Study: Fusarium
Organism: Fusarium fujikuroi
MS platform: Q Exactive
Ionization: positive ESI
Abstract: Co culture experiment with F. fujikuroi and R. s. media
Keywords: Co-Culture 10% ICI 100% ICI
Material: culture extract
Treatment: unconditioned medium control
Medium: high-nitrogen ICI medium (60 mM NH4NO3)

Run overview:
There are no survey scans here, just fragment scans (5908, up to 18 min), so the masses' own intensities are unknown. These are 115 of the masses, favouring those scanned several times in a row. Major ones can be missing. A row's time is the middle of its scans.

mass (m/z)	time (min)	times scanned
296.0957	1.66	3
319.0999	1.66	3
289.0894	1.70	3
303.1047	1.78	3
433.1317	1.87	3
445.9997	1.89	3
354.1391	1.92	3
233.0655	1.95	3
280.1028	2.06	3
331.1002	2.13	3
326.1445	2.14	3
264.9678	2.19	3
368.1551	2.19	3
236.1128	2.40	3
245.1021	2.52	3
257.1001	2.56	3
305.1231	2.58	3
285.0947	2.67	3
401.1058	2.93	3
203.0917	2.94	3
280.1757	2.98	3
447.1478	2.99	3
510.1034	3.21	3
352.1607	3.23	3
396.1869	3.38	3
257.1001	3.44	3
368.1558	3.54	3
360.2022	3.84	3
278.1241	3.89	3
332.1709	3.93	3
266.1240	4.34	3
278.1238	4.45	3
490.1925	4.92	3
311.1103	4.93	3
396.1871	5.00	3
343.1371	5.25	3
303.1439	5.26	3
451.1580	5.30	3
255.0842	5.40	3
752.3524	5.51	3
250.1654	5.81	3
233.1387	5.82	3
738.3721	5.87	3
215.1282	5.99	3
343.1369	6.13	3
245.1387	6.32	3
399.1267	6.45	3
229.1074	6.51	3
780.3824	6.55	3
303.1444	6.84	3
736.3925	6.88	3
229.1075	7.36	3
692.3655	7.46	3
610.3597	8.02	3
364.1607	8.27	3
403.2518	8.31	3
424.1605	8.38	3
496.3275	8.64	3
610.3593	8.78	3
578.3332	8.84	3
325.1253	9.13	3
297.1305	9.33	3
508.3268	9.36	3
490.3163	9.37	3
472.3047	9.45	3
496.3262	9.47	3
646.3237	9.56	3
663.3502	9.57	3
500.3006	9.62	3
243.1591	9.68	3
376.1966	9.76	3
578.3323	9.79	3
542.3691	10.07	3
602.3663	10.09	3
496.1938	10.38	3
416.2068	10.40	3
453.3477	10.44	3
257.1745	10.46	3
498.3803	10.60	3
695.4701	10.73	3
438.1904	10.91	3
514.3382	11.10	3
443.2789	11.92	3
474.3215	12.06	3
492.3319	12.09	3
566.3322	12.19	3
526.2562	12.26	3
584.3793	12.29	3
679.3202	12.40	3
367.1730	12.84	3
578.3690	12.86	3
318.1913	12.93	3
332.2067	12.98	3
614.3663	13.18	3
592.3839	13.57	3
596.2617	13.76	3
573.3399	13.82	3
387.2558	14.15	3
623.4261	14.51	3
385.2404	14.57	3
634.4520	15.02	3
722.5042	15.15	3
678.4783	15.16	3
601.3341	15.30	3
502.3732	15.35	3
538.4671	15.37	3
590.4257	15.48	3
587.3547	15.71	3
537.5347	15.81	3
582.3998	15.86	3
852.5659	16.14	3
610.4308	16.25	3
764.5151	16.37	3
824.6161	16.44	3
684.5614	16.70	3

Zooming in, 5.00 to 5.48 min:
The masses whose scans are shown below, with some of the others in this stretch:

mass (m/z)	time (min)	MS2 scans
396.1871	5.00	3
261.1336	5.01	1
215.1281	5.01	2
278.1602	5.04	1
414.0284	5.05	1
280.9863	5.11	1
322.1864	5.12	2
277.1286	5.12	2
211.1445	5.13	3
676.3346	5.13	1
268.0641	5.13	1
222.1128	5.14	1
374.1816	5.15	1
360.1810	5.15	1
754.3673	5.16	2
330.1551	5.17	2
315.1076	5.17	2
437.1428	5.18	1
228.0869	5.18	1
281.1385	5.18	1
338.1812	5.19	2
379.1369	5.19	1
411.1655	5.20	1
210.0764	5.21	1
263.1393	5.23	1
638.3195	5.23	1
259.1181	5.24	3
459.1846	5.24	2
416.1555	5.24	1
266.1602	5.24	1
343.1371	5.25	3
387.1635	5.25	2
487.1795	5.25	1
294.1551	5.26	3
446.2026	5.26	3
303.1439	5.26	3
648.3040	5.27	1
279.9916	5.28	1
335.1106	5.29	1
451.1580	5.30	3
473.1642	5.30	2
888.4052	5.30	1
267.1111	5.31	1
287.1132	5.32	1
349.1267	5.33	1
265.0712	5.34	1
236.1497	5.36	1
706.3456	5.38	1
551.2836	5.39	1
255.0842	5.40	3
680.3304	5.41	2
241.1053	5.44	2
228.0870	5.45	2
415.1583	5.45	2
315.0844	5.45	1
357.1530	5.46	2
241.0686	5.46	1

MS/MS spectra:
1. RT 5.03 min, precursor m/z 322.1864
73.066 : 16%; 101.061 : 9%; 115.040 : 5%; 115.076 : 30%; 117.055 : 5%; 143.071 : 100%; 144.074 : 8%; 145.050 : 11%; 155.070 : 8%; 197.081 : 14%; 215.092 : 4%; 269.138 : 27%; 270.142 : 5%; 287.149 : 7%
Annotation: C14H28NO7+; most likely C14H24O7 as [M+NH4]+. No structure assigned. Confidence 0.92.
Peak assignments:
  73.066 = C4H9O+
  101.061 = C5H9O2+
  115.040 = C5H7O3+
  115.076 = C6H11O2+
  117.055 = C5H9O3+
  145.050 = C6H9O4+
  155.070 = C8H11O3+
  269.138 = C14H21O5+ loss of 2 H2O + NH3
  287.149 = C14H23O6+ loss of H2O + NH3

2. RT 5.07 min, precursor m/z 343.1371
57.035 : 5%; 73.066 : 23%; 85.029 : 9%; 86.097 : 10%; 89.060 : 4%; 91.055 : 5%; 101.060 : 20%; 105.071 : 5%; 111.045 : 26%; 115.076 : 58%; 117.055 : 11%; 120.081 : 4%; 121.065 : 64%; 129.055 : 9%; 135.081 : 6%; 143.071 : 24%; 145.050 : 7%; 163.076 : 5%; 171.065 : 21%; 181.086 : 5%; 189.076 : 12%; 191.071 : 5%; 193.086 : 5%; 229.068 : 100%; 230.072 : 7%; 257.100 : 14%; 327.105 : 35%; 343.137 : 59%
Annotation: By mass alone: 129.055 C6H9O3+, 121.065 C8H9O+, 117.055 C5H9O3+, 115.076 C6H11O2+, 111.045 C6H7O2+, 105.071 C8H9+, 101.060 C5H9O2+, 91.055 C7H7+, 86.097 C5H12N+, 85.029 C4H5O2+, 73.066 C4H9O+. Candidate ion formulas, none certain: C14H24NaO8+ 0.11. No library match.

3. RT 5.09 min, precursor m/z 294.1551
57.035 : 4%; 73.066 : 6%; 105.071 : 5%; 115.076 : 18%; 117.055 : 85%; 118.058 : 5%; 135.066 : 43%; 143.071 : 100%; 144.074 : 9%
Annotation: C12H24NO7+; most likely C12H20O7 as [M+NH4]+. No structure assigned. Confidence 0.92.
Peak assignments:
  57.035 = C3H5O+
  73.066 = C4H9O+
  105.071 = C8H9+
  115.076 = C6H11O2+
  117.055 = C5H9O3+
  135.066 = C5H11O4+

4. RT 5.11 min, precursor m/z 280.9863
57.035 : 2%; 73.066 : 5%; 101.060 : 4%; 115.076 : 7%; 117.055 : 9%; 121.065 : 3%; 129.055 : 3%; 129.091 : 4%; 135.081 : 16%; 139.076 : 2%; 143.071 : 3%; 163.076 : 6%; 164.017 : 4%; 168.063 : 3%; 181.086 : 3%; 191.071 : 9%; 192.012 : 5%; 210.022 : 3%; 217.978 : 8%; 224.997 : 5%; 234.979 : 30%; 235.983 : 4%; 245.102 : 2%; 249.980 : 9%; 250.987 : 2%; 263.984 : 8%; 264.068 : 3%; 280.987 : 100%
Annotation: By mass alone: 73.066 C4H9O+, 57.035 C3H5O+. Formula: undetermined. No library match.

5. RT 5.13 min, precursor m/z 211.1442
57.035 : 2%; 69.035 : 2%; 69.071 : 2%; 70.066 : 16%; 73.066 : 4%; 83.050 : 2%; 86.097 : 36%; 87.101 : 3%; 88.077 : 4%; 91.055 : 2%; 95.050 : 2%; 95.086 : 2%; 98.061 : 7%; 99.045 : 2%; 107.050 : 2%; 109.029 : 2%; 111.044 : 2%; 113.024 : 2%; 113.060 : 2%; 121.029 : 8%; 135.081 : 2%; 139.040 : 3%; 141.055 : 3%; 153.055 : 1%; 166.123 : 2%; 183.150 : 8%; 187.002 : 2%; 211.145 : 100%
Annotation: C11H19N2O2+; most likely C11H18N2O2 as [M+H]+. No structure assigned. Confidence 1.00. Class: Carboxylic acids and derivatives.
Chance of each structure for C11H18N2O2 [M+H]+:
  0.45 Cyclo(proline-leucine), CC(C)CC1NC(=O)C2CCCN2C1=O
  0.55 none of these
Peak assignments:
  57.035 = C3H5O+
  69.035 = C4H5O+
  69.071 = C5H9+
  70.066 = C4H8N+
  73.066 = C4H9O+
  83.050 = C5H7O+
  86.097 = C5H12N+
  88.077 = C4H10NO+
  91.055 = C7H7+
  95.050 = C6H7O+
  95.086 = C7H11+
  98.061 = C5H8NO+
  99.045 = C5H7O2+
  107.050 = C7H7O+
  109.029 = C6H5O2+
  111.044 = C6H7O2+
  113.060 = C6H9O2+ loss of C5H10N2
  135.081 = C9H11O+ loss of C2H8N2O
  166.123 = C10H16NO+ loss of CH3NO
  183.150 = C10H19N2O+ loss of CO
  211.145 = precursor

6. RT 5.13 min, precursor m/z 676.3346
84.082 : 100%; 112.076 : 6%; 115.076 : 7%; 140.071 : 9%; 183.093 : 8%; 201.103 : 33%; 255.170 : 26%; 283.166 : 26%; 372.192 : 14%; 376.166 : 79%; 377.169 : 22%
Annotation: By mass alone: 115.076 C6H11O2+, 84.082 C5H10N+. Possible markers: 84.082 (lysine or pipecolate immonium). Formula: undetermined. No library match.

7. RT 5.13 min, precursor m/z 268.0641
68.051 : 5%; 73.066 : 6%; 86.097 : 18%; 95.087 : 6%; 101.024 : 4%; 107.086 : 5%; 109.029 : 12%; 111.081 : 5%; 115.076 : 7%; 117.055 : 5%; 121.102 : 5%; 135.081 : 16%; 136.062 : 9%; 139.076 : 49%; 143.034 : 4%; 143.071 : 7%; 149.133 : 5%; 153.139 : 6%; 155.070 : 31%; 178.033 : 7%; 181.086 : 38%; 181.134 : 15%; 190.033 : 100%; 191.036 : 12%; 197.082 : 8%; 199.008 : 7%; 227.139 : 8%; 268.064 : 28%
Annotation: Candidate ion formulas, none certain: C12H14NO4S+ 0.65. If right, neutral C12H13NO4S, [M+H]+. Under C12H14NO4S+: peaks explained: 197.082 C10H13O4+, 190.033 C10H8NOS+, 181.086 C10H13O3+, 178.033 C9H8NOS+, 155.070 C8H11O3+, 143.034 C6H7O4+, 139.076 C8H11O2+, 135.081 C9H11O+, 121.102 C9H13+, 117.055 C5H9O3+, 115.076 C6H11O2+, 111.081 C7H11O+, 109.029 C6H5O2+, 107.086 C8H11+, 101.024 C4H5O3+, 95.087 C7H11+, 73.066 C4H9O+, 68.051 C4H6N+. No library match.

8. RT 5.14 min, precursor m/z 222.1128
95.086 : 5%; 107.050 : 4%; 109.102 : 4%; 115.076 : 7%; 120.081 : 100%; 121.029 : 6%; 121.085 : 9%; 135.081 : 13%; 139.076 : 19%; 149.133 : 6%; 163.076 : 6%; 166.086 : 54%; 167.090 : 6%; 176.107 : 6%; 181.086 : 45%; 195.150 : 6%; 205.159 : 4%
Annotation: Composition C12H16NO3+; not identified further. Confidence 0.92.
Peak assignments:
  95.086 = C7H11+
  107.050 = C7H7O+
  109.102 = C8H13+
  115.076 = C6H11O2+
  120.081 = C8H10N+
  121.029 = C7H5O2+
  135.081 = C9H11O+ loss of C3H5NO2
  139.076 = C8H11O2+ loss of C4H5NO
  163.076 = C10H11O2+ loss of C2H5NO
  166.086 = C9H12NO2+ loss of C3H4O
  176.107 = C11H14NO+ loss of CH2O2
  181.086 = C10H13O3+ loss of C2H3N

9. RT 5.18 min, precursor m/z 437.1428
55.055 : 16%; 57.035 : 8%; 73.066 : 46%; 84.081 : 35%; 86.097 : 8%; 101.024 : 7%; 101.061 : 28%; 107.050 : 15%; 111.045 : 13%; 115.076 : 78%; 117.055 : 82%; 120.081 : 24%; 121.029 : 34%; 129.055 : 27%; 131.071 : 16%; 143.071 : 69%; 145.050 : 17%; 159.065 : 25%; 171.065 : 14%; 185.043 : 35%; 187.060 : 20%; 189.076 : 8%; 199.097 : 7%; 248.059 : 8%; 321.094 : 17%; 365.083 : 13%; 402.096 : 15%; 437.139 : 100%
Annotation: By mass alone: 131.071 C6H11O3+, 129.055 C6H9O3+, 120.081 C8H10N+, 117.055 C5H9O3+, 107.050 C7H7O+, 101.061 C5H9O2+, 101.024 C4H5O3+, 86.097 C5H12N+, 84.081 C5H10N+, 73.066 C4H9O+, 55.055 C4H7+. Possible markers: 120.081 (phenylalanine immonium), 84.081 (lysine or pipecolate immonium). Candidate ion formulas, none certain: C15H26N4O9P+ 0.16. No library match.

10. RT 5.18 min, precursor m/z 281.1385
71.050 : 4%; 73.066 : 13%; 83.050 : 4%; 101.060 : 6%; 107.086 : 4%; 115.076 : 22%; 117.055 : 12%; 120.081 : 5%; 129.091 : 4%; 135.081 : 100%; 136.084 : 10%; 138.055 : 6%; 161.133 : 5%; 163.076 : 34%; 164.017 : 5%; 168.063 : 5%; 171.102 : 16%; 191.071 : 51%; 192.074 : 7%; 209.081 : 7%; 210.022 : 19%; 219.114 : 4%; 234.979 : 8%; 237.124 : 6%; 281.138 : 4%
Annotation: C15H21O5+; most likely C15H20O5 as [M+H]+. No structure assigned. Confidence 0.77.
Peak assignments:
  71.050 = C4H7O+
  73.066 = C4H9O+
  83.050 = C5H7O+
  101.060 = C5H9O2+
  107.086 = C8H11+
  115.076 = C6H11O2+
  117.055 = C5H9O3+
  129.091 = C7H13O2+
  135.081 = C9H11O+
  161.133 = C12H17+
  163.076 = C10H11O2+
  171.102 = C9H15O3+
  191.071 = C11H11O3+ loss of C4H10O2
  209.081 = C11H13O4+ loss of C4H8O
  281.138 = precursor

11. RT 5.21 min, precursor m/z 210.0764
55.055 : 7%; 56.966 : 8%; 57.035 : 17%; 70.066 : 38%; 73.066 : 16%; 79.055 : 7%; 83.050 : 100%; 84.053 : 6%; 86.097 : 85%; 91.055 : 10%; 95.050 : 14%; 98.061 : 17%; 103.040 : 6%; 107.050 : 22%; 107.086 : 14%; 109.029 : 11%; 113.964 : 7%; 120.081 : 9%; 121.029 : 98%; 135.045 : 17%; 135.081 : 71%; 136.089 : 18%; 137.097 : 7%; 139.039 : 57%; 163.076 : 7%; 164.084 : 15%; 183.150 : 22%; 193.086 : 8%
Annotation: Best ion formula, uncertain: C10H12NO4+. Confidence 0.74.
Peak assignments:
  55.055 = C4H7+
  57.035 = C3H5O+
  70.066 = C4H8N+
  73.066 = C4H9O+
  79.055 = C6H7+
  83.050 = C5H7O+
  91.055 = C7H7+
  95.050 = C6H7O+
  98.061 = C5H8NO+
  103.040 = C4H7O3+
  107.050 = C7H7O+
  107.086 = C8H11+
  109.029 = C6H5O2+
  120.081 = C8H10N+ loss of C2H2O4
  121.029 = C7H5O2+ loss of C3H7NO2
  135.045 = C8H7O2+ loss of C2H5NO2
  135.081 = C9H11O+ loss of CHNO3
  136.089 = C9H12O+•
  139.039 = C7H7O3+ loss of C3H5NO

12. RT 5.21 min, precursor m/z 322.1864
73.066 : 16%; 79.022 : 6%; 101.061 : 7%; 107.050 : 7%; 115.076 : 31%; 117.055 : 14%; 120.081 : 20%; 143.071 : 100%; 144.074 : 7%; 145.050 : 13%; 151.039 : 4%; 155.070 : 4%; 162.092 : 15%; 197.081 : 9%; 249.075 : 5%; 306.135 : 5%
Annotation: Composition C14H28NO7+; not identified further. Confidence 0.97.
Peak assignments:
  73.066 = C4H9O+
  101.061 = C5H9O2+
  107.050 = C7H7O+
  115.076 = C6H11O2+
  117.055 = C5H9O3+
  145.050 = C6H9O4+
  151.039 = C8H7O3+
  155.070 = C8H11O3+
  162.092 = C10H12NO+

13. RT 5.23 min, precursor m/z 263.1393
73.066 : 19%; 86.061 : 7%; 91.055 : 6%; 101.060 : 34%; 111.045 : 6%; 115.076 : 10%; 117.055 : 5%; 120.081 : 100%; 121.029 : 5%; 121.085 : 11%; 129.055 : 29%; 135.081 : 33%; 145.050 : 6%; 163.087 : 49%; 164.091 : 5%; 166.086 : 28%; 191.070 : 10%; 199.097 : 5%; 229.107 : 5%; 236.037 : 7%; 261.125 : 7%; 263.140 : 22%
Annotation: Best ion formula, uncertain: C14H19N2O3+. Another ion of the same compound would help confirm this. Confidence 0.80.
Peak assignments:
  73.066 = C4H9O+
  86.061 = C4H8NO+
  91.055 = C7H7+
  101.060 = C5H9O2+
  111.045 = C6H7O2+
  115.076 = C6H11O2+
  117.055 = C5H9O3+
  120.081 = C8H10N+
  121.029 = C7H5O2+
  129.055 = C6H9O3+
  135.081 = C9H11O+
  163.087 = C9H11N2O+
  166.086 = C9H12NO2+ loss of C5H7NO
  263.140 = precursor

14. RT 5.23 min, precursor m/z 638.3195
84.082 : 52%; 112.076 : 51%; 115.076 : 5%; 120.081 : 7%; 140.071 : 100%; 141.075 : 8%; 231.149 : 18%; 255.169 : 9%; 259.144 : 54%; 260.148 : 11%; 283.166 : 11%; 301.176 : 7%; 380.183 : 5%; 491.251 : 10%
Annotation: By mass alone: 120.081 C8H10N+, 84.082 C5H10N+. Possible markers: 84.082 (lysine or pipecolate immonium). Formula: undetermined. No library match.

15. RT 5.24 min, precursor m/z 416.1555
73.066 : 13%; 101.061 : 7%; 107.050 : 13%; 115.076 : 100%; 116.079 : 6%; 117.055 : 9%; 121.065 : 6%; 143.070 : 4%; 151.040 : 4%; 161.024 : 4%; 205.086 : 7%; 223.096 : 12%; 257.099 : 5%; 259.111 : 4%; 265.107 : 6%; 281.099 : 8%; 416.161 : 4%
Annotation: By mass alone: 117.055 C5H9O3+, 107.050 C7H7O+, 101.061 C5H9O2+, 73.066 C4H9O+. Formula: undetermined. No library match.

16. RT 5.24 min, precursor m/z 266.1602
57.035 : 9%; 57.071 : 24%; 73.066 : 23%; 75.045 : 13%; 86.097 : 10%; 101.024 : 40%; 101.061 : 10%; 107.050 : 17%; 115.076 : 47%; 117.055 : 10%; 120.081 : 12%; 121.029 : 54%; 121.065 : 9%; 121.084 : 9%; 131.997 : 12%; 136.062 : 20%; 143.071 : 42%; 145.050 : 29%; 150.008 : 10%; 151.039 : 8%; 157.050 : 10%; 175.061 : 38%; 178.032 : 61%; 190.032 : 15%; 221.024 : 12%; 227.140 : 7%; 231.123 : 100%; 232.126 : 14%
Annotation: Mass differences fit C6H12O6 to 86.097. By mass alone: 117.055 C5H9O3+, 101.061 C5H9O2+, 86.097 C5H12N+, 75.045 C3H7O2+, 73.066 C4H9O+, 57.035 C3H5O+. Formula: undetermined. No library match.

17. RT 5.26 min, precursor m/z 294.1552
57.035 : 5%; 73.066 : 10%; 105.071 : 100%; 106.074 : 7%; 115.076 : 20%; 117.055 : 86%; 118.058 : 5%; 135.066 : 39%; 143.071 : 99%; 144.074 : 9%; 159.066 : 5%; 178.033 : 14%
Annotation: C12H24NO7+; most likely C12H20O7 as [M+NH4]+. No structure assigned. Confidence 0.91.
Peak assignments:
  57.035 = C3H5O+
  73.066 = C4H9O+
  105.071 = C8H9+
  115.076 = C6H11O2+
  117.055 = C5H9O3+
  135.066 = C5H11O4+
  159.066 = C7H11O4+

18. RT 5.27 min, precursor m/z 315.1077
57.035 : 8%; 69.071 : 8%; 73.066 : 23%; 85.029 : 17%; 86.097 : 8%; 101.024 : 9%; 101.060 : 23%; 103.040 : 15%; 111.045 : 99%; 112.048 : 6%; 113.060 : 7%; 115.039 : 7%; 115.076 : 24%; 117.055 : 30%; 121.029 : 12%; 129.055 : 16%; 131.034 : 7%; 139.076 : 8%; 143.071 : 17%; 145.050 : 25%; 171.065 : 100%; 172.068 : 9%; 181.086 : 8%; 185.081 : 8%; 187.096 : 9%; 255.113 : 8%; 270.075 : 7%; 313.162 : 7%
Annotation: Best ion formula, uncertain: C14H19O8+. Confidence 0.59.
Peak assignments:
  57.035 = C3H5O+
  69.071 = C5H9+
  73.066 = C4H9O+
  85.029 = C4H5O2+
  101.024 = C4H5O3+
  101.060 = C5H9O2+
  103.040 = C4H7O3+
  111.045 = C6H7O2+
  113.060 = C6H9O2+
  115.039 = C5H7O3+
  115.076 = C6H11O2+
  117.055 = C5H9O3+
  121.029 = C7H5O2+
  129.055 = C6H9O3+
  131.034 = C5H7O4+
  139.076 = C8H11O2+
  145.050 = C6H9O4+
  171.065 = C8H11O4+
  181.086 = C10H13O3+
  185.081 = C9H13O4+
  187.096 = C9H15O4+

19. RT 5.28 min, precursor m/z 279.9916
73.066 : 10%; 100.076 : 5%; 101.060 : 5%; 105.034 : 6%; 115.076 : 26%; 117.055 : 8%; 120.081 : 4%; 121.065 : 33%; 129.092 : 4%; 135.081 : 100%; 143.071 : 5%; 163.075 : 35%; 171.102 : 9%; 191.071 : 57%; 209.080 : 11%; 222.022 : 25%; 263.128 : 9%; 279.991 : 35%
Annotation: By mass alone: 73.066 C4H9O+. Formula: undetermined. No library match.

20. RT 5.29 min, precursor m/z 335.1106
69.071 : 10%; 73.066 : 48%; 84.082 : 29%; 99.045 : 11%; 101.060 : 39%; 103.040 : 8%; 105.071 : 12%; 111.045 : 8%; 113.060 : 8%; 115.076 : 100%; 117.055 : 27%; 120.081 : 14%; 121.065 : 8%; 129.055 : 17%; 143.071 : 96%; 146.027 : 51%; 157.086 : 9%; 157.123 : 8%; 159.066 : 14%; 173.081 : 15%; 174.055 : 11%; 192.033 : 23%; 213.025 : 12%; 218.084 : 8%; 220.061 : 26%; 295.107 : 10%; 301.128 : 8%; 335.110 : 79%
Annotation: By mass alone: 121.065 C8H9O+, 120.081 C8H10N+, 117.055 C5H9O3+, 113.060 C6H9O2+, 111.045 C6H7O2+, 105.071 C8H9+, 103.040 C4H7O3+, 101.060 C5H9O2+, 99.045 C5H7O2+, 84.082 C5H10N+, 73.066 C4H9O+, 69.071 C5H9+. Possible markers: 84.082 (lysine or pipecolate immonium). Formula: undetermined. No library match.

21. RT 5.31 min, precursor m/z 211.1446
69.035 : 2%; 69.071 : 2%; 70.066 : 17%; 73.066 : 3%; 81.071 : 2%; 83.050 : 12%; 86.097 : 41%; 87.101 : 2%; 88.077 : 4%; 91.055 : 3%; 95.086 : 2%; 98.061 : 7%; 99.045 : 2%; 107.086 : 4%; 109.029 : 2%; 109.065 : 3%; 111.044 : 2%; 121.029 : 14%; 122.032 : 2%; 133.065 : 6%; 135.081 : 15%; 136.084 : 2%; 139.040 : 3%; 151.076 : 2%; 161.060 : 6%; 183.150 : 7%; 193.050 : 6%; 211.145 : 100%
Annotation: Composition C11H19N2O2+; not identified further. Confidence 0.92. Class: Carboxylic acids and derivatives.
Peak assignments:
  69.035 = C4H5O+
  69.071 = C5H9+
  70.066 = C4H8N+
  73.066 = C4H9O+
  81.071 = C6H9+
  83.050 = C5H7O+
  86.097 = C5H12N+
  88.077 = C4H10NO+
  91.055 = C7H7+
  95.086 = C7H11+
  98.061 = C5H8NO+
  99.045 = C5H7O2+
  107.086 = C8H11+
  109.029 = C6H5O2+
  109.065 = C7H9O+
  111.044 = C6H7O2+
  133.065 = C9H9O+
  135.081 = C9H11O+ loss of C2H8N2O
  151.076 = C9H11O2+ loss of C2H8N2
  183.150 = C10H19N2O+ loss of CO
  211.145 = precursor

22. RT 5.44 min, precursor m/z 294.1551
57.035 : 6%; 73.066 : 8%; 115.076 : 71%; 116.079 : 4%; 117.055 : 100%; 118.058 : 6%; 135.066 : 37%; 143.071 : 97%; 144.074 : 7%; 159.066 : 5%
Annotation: C12H24NO7+; most likely C12H20O7 as [M+NH4]+. No structure assigned. Confidence 0.92.
Peak assignments:
  57.035 = C3H5O+
  73.066 = C4H9O+
  115.076 = C6H11O2+
  117.055 = C5H9O3+
  135.066 = C5H11O4+
  159.066 = C7H11O4+

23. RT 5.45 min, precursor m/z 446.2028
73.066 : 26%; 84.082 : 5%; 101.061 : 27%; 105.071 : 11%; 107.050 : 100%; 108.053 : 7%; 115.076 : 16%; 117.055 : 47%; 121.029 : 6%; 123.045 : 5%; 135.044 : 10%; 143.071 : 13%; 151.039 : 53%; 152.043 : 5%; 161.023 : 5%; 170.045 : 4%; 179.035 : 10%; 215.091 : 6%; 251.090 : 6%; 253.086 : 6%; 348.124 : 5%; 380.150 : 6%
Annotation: By mass alone: 123.045 C7H7O2+, 117.055 C5H9O3+, 115.076 C6H11O2+, 107.050 C7H7O+, 105.071 C8H9+, 101.061 C5H9O2+, 73.066 C4H9O+. Formula: undetermined. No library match.

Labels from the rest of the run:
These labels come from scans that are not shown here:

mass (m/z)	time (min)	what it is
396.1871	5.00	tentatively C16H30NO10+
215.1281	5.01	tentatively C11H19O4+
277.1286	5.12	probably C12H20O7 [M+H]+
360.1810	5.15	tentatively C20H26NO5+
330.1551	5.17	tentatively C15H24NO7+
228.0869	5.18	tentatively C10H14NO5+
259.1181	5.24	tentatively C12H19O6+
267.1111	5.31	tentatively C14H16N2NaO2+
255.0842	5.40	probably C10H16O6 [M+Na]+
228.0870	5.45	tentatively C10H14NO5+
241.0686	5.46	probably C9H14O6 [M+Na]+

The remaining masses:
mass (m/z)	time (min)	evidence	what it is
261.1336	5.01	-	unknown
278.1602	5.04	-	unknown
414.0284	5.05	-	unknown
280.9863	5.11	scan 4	unknown
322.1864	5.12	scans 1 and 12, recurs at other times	probably C14H24O7 [M+NH4]+ (perhaps background, or a peak's tail)
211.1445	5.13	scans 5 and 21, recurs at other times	probably C11H18N2O2 [M+H]+ (perhaps background, or a peak's tail)
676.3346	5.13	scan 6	unknown
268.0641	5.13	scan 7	unknown
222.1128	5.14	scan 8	C12H16NO3+
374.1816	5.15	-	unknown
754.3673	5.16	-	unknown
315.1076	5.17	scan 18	tentatively C14H19O8+
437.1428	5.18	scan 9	unknown
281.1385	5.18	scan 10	probably C15H20O5 [M+H]+
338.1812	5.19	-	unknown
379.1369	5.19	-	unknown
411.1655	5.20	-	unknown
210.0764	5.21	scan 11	tentatively C10H12NO4+
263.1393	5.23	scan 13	tentatively C14H19N2O3+
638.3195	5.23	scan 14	unknown
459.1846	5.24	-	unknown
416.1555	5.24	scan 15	unknown
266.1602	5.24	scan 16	unknown
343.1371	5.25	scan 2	unknown
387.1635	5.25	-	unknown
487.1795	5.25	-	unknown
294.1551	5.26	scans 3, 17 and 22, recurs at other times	probably C12H20O7 [M+NH4]+ (perhaps background, or a peak's tail)
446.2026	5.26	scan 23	unknown
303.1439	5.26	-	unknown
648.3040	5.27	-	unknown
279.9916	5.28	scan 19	unknown
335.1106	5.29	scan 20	unknown
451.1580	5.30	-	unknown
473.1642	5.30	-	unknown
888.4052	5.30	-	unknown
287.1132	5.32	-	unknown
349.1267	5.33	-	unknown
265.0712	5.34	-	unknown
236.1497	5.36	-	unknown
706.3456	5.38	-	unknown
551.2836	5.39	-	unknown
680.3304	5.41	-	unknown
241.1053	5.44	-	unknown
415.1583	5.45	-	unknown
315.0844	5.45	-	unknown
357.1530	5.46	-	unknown